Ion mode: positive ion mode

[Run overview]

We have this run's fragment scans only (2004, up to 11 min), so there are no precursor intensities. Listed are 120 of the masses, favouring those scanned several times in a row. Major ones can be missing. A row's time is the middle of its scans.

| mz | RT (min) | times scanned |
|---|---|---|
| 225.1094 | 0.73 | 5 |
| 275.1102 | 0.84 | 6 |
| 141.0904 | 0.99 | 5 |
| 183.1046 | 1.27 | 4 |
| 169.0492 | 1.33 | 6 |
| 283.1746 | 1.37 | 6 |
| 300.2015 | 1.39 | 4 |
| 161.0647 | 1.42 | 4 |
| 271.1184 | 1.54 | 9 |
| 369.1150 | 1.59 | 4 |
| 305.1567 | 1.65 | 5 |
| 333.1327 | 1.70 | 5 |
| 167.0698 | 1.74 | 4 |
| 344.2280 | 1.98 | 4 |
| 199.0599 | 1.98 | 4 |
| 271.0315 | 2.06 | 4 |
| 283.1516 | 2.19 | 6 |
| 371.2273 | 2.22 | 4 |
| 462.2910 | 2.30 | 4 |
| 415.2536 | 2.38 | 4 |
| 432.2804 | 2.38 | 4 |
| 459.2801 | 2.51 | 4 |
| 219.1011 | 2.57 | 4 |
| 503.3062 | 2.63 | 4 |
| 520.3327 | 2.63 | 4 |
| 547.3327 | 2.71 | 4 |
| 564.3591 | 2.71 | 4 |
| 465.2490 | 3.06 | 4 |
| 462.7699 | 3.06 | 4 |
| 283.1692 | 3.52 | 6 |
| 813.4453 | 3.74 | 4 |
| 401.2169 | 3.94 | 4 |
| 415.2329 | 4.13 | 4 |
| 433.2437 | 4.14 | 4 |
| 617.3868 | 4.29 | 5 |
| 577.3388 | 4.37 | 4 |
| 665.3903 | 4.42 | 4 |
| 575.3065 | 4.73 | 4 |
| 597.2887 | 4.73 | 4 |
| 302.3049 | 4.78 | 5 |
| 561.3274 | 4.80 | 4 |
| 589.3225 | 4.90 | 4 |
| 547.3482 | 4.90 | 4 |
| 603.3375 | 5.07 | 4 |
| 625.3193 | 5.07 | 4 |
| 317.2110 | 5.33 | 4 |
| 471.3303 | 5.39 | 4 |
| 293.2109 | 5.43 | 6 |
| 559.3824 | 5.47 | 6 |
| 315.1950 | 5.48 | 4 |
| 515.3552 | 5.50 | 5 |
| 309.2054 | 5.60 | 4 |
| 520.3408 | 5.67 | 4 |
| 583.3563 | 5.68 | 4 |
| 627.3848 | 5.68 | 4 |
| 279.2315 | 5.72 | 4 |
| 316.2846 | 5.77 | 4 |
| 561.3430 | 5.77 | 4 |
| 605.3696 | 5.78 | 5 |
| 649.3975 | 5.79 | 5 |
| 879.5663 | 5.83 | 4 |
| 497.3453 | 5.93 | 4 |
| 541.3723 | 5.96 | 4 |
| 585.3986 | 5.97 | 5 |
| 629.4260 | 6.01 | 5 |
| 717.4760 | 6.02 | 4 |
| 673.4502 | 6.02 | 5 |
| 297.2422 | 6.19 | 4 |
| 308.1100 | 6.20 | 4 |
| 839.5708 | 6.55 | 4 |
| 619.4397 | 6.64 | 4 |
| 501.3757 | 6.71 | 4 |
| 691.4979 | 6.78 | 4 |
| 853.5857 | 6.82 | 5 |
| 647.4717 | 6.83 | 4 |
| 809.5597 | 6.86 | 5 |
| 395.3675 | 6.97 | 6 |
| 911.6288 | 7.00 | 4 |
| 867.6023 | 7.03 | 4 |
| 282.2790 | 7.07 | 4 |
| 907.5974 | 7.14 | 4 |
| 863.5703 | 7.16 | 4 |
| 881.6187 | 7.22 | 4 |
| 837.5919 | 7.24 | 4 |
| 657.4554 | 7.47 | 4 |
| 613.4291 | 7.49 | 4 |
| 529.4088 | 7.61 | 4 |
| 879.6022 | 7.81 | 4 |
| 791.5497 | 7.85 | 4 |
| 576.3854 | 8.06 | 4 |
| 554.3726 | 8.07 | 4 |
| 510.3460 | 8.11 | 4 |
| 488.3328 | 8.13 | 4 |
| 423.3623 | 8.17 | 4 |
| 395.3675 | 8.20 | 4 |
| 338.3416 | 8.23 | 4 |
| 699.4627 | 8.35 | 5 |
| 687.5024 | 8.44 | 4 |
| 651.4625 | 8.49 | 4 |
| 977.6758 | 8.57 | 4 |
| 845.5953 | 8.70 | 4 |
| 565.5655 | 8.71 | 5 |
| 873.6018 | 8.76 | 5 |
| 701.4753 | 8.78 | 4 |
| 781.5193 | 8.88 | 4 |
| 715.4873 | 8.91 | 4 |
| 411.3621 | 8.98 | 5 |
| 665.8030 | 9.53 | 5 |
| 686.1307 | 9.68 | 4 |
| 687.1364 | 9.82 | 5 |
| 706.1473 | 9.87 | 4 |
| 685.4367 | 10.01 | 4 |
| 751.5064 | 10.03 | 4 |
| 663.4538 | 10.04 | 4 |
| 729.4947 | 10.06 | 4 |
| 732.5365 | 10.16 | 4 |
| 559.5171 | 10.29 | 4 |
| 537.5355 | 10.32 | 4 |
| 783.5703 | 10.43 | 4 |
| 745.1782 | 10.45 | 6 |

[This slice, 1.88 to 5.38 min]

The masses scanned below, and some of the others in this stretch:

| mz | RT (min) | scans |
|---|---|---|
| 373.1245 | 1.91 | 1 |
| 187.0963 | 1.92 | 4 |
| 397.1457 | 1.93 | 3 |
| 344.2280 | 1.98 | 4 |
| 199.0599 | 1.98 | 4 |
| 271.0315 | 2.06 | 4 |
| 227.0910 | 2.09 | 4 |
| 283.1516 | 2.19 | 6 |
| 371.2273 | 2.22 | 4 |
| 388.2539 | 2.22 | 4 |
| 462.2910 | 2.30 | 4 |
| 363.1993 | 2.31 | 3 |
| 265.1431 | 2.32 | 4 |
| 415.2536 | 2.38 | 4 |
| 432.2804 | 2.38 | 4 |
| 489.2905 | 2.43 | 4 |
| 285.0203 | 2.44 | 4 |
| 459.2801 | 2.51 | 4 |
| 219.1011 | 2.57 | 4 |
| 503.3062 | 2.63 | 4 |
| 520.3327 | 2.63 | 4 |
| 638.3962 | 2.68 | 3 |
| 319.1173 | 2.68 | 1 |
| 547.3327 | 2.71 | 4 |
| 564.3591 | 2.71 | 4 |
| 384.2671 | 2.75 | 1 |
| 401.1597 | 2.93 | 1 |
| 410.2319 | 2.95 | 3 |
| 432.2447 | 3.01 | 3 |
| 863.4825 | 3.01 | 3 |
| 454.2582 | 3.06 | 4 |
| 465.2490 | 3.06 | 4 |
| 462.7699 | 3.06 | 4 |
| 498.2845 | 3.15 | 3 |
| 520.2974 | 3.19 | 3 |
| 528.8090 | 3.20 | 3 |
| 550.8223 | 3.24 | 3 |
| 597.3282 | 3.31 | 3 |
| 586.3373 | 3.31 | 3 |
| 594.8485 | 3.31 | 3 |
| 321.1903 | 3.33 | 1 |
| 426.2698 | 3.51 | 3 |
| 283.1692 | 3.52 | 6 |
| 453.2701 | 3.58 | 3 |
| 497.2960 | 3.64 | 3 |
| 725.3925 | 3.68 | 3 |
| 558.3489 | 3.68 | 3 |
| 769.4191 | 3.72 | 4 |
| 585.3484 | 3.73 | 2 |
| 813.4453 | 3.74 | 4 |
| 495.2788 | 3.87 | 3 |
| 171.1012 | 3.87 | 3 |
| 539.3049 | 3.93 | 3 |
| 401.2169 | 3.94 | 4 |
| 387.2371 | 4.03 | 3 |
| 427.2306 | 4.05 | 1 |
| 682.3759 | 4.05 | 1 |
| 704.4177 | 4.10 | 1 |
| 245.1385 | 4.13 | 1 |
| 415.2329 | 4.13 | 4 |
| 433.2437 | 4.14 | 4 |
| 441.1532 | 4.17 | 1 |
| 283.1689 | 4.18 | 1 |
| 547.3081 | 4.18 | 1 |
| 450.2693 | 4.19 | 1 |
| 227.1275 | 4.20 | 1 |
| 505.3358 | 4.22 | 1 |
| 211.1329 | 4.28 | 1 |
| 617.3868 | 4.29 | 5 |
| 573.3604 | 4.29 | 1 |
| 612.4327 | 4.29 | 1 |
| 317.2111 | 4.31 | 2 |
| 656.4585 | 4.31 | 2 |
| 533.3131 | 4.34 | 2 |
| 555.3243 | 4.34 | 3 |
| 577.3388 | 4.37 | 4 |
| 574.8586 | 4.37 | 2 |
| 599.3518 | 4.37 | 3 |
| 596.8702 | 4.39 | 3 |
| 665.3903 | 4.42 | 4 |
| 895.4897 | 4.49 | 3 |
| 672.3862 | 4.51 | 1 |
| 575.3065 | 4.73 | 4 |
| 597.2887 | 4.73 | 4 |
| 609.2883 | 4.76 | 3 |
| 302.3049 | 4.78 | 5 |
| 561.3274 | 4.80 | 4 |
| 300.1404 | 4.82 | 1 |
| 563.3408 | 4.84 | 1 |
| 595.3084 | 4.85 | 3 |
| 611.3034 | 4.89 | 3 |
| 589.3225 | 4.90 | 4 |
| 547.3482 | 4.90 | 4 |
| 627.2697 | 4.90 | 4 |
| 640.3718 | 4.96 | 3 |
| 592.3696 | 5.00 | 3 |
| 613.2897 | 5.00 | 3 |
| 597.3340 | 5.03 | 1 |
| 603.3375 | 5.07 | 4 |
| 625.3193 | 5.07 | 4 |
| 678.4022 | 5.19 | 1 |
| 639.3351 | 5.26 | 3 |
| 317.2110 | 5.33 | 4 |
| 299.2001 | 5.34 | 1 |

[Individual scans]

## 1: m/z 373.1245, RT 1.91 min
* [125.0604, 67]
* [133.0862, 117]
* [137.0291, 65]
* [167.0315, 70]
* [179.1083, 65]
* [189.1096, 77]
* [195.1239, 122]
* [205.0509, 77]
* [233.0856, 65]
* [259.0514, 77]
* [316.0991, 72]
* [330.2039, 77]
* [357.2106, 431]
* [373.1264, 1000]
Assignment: Small ions: 133.0862 C6H13O3+.

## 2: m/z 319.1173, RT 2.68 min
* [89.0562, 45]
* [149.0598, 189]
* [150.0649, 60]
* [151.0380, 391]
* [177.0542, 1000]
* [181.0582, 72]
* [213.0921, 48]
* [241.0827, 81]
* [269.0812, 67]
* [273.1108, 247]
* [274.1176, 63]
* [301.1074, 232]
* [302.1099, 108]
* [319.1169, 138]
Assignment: Ion C17H19O6+, likely [M+H]+ of C17H18O6; structure open.
Peak formulas, by exact mass: 319.1169 C17H19O6+ precursor; 301.1074 C17H17O5+ (H2O lost); 273.1108 C16H17O4+ (CH2O2 lost); 269.0812 C16H13O4+; 177.0542 C10H9O3+; 151.0380 C8H7O3+; 149.0598 C9H9O2+
Possible structures for C17H18O6 [M+H]+ (probability): COc1cc(C(=O)C(CO)c2ccc(O)c(OC)c2)ccc1O (0.41); Erone, COc1cc(C(=O)C(CO)Oc2ccccc2OC)ccc1O (0.18); COc1ccc(C(=O)C(O)Cc2ccc(O)c(OC)c2)c(O)c1 (0.07); COc1ccc(O)c(C(=O)C(CO)c2ccc(OC)c(O)c2)c1 (0.04); something else (0.30)

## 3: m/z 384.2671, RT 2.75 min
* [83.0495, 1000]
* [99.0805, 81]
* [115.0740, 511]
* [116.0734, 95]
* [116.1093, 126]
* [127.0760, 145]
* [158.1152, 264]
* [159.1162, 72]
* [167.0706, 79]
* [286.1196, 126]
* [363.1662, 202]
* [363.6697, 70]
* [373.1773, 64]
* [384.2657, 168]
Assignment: Small ions: 167.0706 C9H11O3+, 99.0805 C6H11O+, 83.0495 C5H7O+.

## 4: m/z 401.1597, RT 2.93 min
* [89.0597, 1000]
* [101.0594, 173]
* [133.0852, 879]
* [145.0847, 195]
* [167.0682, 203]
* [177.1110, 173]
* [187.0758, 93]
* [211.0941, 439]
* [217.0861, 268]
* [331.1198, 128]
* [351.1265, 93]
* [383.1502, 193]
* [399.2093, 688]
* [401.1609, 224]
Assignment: Composition C22H25O7+; not identified further.
Peak formulas, by exact mass: 401.1609 C22H25O7+ precursor; 217.0861 C13H13O3+; 187.0758 C12H11O2+; 177.1110 C8H17O4+; 133.0852 C6H13O3+; 101.0594 C5H9O2+; 89.0597 C4H9O2+
Possible structures for C22H26O8 [M+H-H2O]+ (probability): syringaresinol, COc1cc(C2OCC3C(c4cc(OC)c(O)c(OC)c4)OCC23)cc(OC)c1O (0.13); something else (0.87)

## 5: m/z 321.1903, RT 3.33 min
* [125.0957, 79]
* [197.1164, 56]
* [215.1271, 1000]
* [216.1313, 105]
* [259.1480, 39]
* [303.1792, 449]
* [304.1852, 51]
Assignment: Ion C15H29O7+, likely [M+H]+ of C15H28O7; structure open.
Peak formulas, by exact mass: 303.1792 C15H27O6+ (H2O lost); 215.1271 C11H19O4+; 125.0957 C8H13O+
Possible structures for C15H28O7 [M+H]+ (probability): O=C(O)CCCCCCCC(=O)OCCOCCOCCO (in silico) (0.20); O=C(CCCCCCCC(=O)OCCOCCO)OCCO (in silico) (0.03); something else (0.77)

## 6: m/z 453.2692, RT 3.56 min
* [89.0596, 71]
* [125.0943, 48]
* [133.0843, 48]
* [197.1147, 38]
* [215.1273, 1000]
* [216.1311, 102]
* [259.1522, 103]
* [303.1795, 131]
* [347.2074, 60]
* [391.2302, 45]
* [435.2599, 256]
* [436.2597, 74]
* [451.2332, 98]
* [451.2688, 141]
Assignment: Ion C21H41O10+, likely [M+H]+ of C21H40O10; structure open.
Peak formulas, by exact mass: 435.2599 C21H39O9+ (H2O lost); 391.2302 C19H35O8+ (C2H6O2 lost); 347.2074 C17H31O7+; 303.1795 C15H27O6+; 215.1273 C11H19O4+; 89.0596 C4H9O2+
Possible structures for C21H40O10 [M+H]+ (probability): O=C(O)CCCCCCCC(=O)OCCOCCOCCOCCOCCOCCO (in silico) (0.20); something else (0.80)

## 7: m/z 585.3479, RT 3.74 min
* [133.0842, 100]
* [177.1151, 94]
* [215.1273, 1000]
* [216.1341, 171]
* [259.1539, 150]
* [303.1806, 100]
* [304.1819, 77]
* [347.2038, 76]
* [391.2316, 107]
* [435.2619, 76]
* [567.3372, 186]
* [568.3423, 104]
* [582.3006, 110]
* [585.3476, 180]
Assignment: Ion C27H53O13+, likely [M+H]+ of C27H52O13; structure open.
Peak formulas, by exact mass: 585.3476 C27H53O13+ precursor; 567.3372 C27H51O12+ (H2O lost); 391.2316 C19H35O8+; 303.1806 C15H27O6+; 259.1539 C13H23O5+; 215.1273 C11H19O4+
Possible structures for C27H52O13 [M+H]+ (probability): O=C(O)CCCCCCCC(=O)OCCOCCOCCOCCOCCOCCOCCOCCOCCO (in silico) (0.17); O=C(CCCCCCCC(=O)OCCOCCOCCOCCOCCO)OCCOCCOCCOCCO (in silico) (0.04); something else (0.79)

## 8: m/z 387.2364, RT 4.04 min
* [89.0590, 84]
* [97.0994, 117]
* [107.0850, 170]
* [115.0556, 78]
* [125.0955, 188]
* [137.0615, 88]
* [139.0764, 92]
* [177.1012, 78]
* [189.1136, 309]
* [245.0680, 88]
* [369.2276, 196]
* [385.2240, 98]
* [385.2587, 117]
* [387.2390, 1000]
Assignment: Tentative composition C20H35O7+. A better scan would help confirm this.

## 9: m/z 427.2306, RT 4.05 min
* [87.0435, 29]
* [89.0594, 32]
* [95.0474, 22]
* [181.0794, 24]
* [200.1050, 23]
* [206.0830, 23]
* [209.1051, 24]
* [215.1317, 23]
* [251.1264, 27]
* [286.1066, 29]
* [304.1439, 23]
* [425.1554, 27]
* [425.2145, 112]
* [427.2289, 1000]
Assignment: Tentative composition C20H36NaO8+. A better scan would help confirm this.

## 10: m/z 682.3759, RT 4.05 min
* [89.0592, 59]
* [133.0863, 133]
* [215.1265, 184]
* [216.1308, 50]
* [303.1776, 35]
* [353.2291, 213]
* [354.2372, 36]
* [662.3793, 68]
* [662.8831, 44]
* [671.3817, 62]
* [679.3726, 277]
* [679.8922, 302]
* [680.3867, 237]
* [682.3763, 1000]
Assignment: Small ions: 133.0863 C6H13O3+, 89.0592 C4H9O2+.

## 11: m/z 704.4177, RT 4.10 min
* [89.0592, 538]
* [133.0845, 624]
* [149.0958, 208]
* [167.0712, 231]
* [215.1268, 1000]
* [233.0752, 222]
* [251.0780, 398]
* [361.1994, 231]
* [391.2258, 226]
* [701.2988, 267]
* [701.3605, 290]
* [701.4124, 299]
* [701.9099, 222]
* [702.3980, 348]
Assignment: Small ions: 149.0958 C10H13O+, 89.0592 C4H9O2+.

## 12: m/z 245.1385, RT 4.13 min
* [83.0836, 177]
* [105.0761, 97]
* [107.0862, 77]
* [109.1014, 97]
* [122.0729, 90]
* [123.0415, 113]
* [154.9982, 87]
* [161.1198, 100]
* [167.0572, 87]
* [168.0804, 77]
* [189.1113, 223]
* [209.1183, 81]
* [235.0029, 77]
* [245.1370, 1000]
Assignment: Composition C12H21O5+; not identified further. A better scan would help confirm this.

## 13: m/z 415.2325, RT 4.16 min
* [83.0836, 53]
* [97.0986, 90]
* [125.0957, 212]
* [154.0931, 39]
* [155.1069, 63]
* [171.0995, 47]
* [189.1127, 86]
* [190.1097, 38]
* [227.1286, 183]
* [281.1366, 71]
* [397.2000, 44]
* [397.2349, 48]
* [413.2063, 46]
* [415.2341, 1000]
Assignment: Tentative composition C21H35O8+. A better scan would help confirm this.

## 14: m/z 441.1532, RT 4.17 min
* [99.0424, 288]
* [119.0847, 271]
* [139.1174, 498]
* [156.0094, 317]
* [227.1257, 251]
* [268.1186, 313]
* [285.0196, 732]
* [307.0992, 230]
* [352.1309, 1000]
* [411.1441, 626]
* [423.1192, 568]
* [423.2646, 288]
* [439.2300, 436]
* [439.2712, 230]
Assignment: Small ions: 119.0847 C9H11+.

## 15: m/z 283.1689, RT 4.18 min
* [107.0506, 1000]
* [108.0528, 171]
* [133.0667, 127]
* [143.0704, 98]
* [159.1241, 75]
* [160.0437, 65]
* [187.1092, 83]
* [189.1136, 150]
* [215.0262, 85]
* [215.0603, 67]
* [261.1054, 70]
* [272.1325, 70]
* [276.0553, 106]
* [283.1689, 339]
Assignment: Tentative composition C19H23O2+. A better scan would help confirm this.

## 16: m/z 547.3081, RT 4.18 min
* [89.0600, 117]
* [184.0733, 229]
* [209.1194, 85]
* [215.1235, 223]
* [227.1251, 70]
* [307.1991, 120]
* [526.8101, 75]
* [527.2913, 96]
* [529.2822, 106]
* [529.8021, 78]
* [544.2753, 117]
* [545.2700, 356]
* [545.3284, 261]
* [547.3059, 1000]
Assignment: Small ions: 89.0600 C4H9O2+.

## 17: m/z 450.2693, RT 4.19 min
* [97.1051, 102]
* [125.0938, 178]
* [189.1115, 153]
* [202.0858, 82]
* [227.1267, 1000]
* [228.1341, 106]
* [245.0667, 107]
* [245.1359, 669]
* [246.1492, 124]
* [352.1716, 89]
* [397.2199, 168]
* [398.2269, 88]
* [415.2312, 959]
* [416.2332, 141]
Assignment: Tentative composition C21H40NO9+.
Peak formulas, by exact mass: 415.2312 C21H35O8+ (H2O + NH3 lost); 397.2199 C21H33O7+ (2 H2O + NH3 lost); 246.1492 C15H20NO2+; 227.1267 C12H19O4+; 202.0858 C12H12NO2+; 189.1115 C9H17O4+

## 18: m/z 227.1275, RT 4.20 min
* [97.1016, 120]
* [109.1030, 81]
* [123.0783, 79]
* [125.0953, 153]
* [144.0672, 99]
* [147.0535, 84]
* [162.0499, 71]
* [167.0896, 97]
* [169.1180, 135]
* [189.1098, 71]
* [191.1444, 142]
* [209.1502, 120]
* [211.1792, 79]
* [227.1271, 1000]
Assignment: Tentative composition C12H19O4+. Possibly formed in the source.

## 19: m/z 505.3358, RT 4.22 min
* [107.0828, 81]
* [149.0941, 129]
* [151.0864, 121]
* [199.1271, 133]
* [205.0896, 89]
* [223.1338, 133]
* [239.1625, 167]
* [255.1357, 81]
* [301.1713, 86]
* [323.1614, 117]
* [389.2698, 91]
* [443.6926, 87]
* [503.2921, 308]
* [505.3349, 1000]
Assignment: Tentative composition C24H50NaO9+. This ion alone may not settle the call.

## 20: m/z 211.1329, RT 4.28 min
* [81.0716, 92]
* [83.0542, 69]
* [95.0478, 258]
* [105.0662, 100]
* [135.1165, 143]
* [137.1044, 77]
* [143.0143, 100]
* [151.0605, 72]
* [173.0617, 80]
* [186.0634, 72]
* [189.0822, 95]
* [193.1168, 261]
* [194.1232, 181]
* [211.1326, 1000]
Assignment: Composition C12H19O3+; not identified further.

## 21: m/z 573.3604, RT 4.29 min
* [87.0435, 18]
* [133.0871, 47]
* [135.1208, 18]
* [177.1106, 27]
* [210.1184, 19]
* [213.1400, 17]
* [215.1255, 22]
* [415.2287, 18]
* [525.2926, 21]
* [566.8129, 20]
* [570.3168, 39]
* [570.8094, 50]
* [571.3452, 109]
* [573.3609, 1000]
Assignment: Small ions: 87.0435 C4H7O2+.

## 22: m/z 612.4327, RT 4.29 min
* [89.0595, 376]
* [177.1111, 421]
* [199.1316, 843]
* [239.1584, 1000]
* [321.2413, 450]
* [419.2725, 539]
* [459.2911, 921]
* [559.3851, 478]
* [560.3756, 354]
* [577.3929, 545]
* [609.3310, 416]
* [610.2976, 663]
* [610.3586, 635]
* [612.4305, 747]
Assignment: Tentative composition C30H62NO11+. This ion alone may not settle the call.

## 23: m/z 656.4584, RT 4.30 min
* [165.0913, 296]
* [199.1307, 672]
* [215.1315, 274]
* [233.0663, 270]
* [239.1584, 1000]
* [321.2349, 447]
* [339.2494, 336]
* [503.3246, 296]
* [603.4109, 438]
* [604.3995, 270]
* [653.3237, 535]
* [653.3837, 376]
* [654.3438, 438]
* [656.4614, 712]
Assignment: Small ions: 165.0913 C10H13O2+.

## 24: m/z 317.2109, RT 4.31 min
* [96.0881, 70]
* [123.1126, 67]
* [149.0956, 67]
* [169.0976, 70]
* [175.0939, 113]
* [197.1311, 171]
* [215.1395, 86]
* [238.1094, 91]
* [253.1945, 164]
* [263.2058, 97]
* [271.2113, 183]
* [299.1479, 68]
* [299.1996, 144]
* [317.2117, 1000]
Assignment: Ion C20H29O3+, likely [M+H]+ of C20H28O3; structure open.

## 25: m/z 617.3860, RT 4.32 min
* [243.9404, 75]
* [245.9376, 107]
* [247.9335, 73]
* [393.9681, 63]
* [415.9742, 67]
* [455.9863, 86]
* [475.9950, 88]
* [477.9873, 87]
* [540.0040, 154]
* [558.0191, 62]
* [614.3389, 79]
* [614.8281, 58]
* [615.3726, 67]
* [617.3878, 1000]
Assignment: Tentative composition C30H58NaO11+. A better scan would help confirm this.

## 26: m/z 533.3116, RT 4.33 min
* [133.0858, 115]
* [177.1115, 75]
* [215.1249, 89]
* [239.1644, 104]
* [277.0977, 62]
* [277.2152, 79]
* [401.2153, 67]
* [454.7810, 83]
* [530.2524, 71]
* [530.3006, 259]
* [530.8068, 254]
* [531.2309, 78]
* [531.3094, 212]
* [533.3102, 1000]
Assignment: Tentative composition C30H45O8+. A better scan would help confirm this.

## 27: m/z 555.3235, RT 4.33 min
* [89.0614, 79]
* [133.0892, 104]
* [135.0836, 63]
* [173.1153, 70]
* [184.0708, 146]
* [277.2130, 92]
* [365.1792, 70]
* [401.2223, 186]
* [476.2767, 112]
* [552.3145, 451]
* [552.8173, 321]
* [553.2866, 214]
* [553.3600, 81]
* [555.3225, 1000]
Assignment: Unassigned.

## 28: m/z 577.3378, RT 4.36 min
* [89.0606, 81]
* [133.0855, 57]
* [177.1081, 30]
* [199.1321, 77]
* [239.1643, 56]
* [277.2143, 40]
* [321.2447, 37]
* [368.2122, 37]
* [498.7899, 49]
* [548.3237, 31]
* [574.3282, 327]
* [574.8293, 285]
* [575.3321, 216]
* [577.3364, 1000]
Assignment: Tentative composition C32H49O9+. A better scan would help confirm this.

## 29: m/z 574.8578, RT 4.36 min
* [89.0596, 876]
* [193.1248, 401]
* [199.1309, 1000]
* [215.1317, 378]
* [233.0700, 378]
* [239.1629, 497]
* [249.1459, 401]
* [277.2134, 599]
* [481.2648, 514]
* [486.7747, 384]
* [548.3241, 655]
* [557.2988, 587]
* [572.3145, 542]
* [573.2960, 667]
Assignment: Small ions: 89.0596 C4H9O2+.

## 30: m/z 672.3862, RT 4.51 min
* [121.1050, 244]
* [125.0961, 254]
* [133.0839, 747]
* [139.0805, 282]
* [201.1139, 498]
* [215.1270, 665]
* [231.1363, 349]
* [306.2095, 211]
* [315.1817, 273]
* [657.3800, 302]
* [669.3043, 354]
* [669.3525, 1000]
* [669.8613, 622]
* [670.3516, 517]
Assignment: Small ions: 125.0961 C8H13O+.

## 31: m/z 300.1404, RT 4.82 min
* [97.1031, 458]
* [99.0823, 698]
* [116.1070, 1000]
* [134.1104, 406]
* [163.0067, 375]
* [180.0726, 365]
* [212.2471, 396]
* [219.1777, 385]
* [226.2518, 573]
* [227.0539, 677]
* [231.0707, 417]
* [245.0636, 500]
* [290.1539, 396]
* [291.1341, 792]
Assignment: Small ions: 116.1070 C6H14NO+.

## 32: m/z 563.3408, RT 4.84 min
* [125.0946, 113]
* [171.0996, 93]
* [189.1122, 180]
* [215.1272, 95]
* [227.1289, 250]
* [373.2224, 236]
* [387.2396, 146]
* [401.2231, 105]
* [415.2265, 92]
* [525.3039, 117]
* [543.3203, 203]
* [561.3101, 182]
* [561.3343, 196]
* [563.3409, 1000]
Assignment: Composition C26H52NaO11+; not identified further. This ion alone may not settle the call.

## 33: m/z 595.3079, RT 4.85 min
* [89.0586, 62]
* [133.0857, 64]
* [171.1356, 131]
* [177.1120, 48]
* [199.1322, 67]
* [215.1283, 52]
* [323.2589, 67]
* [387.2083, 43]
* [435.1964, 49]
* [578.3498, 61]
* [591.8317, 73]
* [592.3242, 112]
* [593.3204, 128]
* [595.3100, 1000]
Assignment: Tentative composition C29H48NaO11+. This ion alone may not settle the call.

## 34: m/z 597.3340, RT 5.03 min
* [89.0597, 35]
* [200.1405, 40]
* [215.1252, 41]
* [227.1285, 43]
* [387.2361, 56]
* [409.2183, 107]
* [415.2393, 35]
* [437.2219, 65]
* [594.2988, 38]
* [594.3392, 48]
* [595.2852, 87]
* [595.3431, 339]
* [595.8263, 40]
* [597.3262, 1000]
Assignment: Small ions: 89.0597 C4H9O2+.

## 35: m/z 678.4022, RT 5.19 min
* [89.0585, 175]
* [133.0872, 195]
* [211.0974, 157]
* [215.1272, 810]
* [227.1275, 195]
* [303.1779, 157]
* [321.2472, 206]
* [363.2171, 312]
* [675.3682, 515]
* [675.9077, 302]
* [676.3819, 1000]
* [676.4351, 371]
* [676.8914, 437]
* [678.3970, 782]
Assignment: No confident match or formula.

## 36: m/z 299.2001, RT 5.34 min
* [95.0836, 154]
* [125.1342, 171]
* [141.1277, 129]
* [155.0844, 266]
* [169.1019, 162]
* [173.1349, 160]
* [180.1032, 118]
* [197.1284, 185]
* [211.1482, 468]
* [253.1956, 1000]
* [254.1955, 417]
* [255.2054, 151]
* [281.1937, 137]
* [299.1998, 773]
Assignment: Composition C20H27O2+; not identified further.
Peak formulas, by exact mass: 299.1998 C20H27O2+ precursor; 253.1956 C19H25+ (CH2O2 lost); 211.1482 C16H19+ (C4H8O2 lost); 169.1019 C13H13+; 155.0844 C12H11+; 141.1277 C9H17O+
Possible structures (probability): CC(C)c1ccc2c(c1)C(O)CC1C(C)(C(=O)O)CCCC21C as [M+H-H2O]+ (0.14); CC(C)c1ccc2c(c1)CC1OC(=O)C3(C)CCCC2(C)C13 as [M+H]+ (0.03); something else (0.83)

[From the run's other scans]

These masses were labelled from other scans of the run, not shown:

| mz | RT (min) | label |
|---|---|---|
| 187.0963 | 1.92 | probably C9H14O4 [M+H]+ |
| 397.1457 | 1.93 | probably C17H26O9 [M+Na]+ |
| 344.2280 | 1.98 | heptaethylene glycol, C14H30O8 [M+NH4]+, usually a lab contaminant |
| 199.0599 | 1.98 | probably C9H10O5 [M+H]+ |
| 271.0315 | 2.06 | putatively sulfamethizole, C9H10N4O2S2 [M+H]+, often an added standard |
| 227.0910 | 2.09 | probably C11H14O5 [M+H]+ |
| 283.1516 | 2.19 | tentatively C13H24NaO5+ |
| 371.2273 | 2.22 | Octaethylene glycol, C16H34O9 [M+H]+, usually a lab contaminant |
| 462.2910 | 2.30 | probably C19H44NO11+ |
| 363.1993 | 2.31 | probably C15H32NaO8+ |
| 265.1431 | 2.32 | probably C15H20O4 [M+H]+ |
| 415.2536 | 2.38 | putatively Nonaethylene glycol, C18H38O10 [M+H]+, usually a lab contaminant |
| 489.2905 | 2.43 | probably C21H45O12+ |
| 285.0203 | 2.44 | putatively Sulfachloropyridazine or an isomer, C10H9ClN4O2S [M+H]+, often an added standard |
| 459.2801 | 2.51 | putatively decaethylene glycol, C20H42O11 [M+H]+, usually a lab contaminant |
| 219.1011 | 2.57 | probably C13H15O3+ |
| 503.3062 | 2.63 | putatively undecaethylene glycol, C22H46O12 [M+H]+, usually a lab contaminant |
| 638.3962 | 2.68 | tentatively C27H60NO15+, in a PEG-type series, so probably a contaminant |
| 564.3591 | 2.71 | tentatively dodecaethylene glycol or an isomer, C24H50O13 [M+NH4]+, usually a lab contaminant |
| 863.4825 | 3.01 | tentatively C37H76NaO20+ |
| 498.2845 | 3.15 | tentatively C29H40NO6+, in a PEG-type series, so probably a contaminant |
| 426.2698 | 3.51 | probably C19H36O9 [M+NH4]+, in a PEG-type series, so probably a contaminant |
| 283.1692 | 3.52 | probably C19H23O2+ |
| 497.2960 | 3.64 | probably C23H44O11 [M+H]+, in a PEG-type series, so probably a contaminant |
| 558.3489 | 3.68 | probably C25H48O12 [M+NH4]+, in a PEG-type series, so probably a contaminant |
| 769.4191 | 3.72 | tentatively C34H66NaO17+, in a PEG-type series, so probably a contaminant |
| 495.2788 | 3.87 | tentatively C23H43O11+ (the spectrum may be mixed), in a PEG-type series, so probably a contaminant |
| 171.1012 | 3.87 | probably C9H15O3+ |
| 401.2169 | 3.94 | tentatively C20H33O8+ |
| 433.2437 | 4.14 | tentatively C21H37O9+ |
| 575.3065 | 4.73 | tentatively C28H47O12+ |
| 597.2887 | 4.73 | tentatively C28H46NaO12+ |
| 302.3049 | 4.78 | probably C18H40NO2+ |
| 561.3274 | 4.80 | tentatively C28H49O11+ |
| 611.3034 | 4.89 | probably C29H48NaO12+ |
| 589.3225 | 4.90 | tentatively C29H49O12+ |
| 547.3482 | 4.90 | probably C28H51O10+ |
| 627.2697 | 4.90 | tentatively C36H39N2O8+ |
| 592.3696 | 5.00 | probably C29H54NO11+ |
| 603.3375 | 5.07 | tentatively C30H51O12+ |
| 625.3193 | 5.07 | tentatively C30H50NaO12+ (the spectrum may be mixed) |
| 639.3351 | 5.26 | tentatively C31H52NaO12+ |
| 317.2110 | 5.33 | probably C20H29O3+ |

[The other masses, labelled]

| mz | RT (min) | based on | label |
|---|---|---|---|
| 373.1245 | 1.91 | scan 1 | unlabelled |
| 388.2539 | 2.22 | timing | probably [M+NH4]+ of the molecule that gives 371.2273 (Octaethylene glycol), usually a lab contaminant |
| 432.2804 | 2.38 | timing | probably [M+NH4]+ of the molecule that gives 415.2536 (putatively Nonaethylene glycol), usually a lab contaminant |
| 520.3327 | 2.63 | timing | probably [M+NH4]+ of the molecule that gives 503.3062 (putatively undecaethylene glycol), usually a lab contaminant |
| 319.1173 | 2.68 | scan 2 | probably C17H18O6 [M+H]+ |
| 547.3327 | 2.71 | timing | probably [M+H]+ of the molecule that gives 564.3591 (tentatively dodecaethylene glycol or an isomer), usually a lab contaminant |
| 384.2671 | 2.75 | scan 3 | unlabelled |
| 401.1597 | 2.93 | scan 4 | C22H25O7+ |
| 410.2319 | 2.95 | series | likely a PEG-type polymer or detergent, one of a series 44.026 Da apart in neutral mass |
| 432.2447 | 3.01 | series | likely a PEG-type polymer or detergent, one of a series 44.026 Da apart in neutral mass |
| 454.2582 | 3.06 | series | likely a PEG-type polymer or detergent, one of a series 44.026 Da apart in neutral mass |
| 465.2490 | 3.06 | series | likely a PEG-type polymer or detergent, one of a series 44.026 Da apart in neutral mass |
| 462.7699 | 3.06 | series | likely a PEG-type polymer or detergent, one of a series 44.026 Da apart in neutral mass |
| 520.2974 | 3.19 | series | likely a PEG-type polymer or detergent, one of a series 44.026 Da apart in neutral mass |
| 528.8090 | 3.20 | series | likely a PEG-type polymer or detergent, one of a series 44.026 Da apart in neutral mass |
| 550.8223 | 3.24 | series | likely a PEG-type polymer or detergent, one of a series 44.026 Da apart in neutral mass |
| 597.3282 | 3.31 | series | likely a PEG-type polymer or detergent, one of a series 44.026 Da apart in neutral mass |
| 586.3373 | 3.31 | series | likely a PEG-type polymer or detergent, one of a series 44.026 Da apart in neutral mass |
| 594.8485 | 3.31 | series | likely a PEG-type polymer or detergent, one of a series 44.026 Da apart in neutral mass |
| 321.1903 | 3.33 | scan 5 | probably C15H28O7 [M+H]+, in a PEG-type series, so probably a contaminant |
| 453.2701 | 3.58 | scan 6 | probably C21H40O10 [M+H]+, in a PEG-type series, so probably a contaminant |
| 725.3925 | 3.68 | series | likely a PEG-type polymer or detergent, one of a series 44.026 Da apart in neutral mass |
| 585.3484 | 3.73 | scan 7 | probably C27H52O13 [M+H]+, in a PEG-type series, so probably a contaminant |
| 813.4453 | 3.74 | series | likely a PEG-type polymer or detergent, one of a series 44.026 Da apart in neutral mass |
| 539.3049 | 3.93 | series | likely a PEG-type polymer or detergent, one of a series 44.026 Da apart in neutral mass |
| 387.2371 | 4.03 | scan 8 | tentatively C20H35O7+ |
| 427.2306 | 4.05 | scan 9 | tentatively C20H36NaO8+ |
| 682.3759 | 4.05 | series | likely a PEG-type polymer or detergent, one of a series 44.026 Da apart in neutral mass |
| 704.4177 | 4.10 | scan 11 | unlabelled |
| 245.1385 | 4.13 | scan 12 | probably C12H21O5+ |
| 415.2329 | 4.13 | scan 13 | tentatively C21H35O8+ |
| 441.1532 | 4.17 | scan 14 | unlabelled |
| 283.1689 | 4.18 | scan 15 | tentatively C19H23O2+ |
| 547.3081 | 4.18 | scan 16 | unlabelled |
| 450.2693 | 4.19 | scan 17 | tentatively C21H40NO9+ |
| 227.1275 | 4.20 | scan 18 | tentatively C12H19O4+ |
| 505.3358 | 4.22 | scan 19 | tentatively C24H50NaO9+ |
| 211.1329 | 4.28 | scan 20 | probably C12H19O3+ |
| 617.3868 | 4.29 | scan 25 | tentatively C30H58NaO11+ |
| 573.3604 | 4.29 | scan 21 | unlabelled |
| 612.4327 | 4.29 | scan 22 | tentatively C30H62NO11+ |
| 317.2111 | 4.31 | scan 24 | probably C20H28O3 [M+H]+ |
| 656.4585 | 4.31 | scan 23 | unlabelled |
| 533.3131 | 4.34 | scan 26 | tentatively C30H45O8+ |
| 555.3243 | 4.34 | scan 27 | unlabelled |
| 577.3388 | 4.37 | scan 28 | tentatively C32H49O9+ |
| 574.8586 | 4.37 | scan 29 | unlabelled |
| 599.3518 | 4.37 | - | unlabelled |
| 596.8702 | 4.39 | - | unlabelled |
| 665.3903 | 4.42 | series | likely a PEG-type polymer or detergent, one of a series 44.026 Da apart in neutral mass |
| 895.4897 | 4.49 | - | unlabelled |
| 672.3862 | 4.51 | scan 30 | unlabelled |
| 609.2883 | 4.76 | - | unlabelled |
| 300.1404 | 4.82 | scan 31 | unlabelled |
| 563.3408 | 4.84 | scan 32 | probably C26H52NaO11+ |
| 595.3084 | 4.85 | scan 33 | tentatively C29H48NaO11+ |
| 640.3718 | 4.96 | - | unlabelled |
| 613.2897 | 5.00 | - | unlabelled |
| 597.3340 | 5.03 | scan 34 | unlabelled |
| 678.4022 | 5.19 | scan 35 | unlabelled |
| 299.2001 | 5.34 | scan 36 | C20H27O2+ |

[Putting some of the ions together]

- At 2.22 min, 2 masses probably come from one molecule, Octaethylene glycol (C16H34O9), usually a lab contaminant: 371.2273 [M+H]+ and 388.2539 [M+NH4]+.
- At 2.38 min, 2 masses probably come from one molecule, putatively Nonaethylene glycol (C18H38O10), usually a lab contaminant: 415.2536 [M+H]+ and 432.2804 [M+NH4]+.
- At 2.63 min, 2 masses probably come from one molecule, putatively undecaethylene glycol (C22H46O12), usually a lab contaminant: 503.3062 [M+H]+ and 520.3327 [M+NH4]+.
- At 2.71 min, 2 masses probably come from one molecule, tentatively dodecaethylene glycol or an isomer (C24H50O13), usually a lab contaminant: 564.3591 [M+NH4]+ and 547.3327 [M+H]+.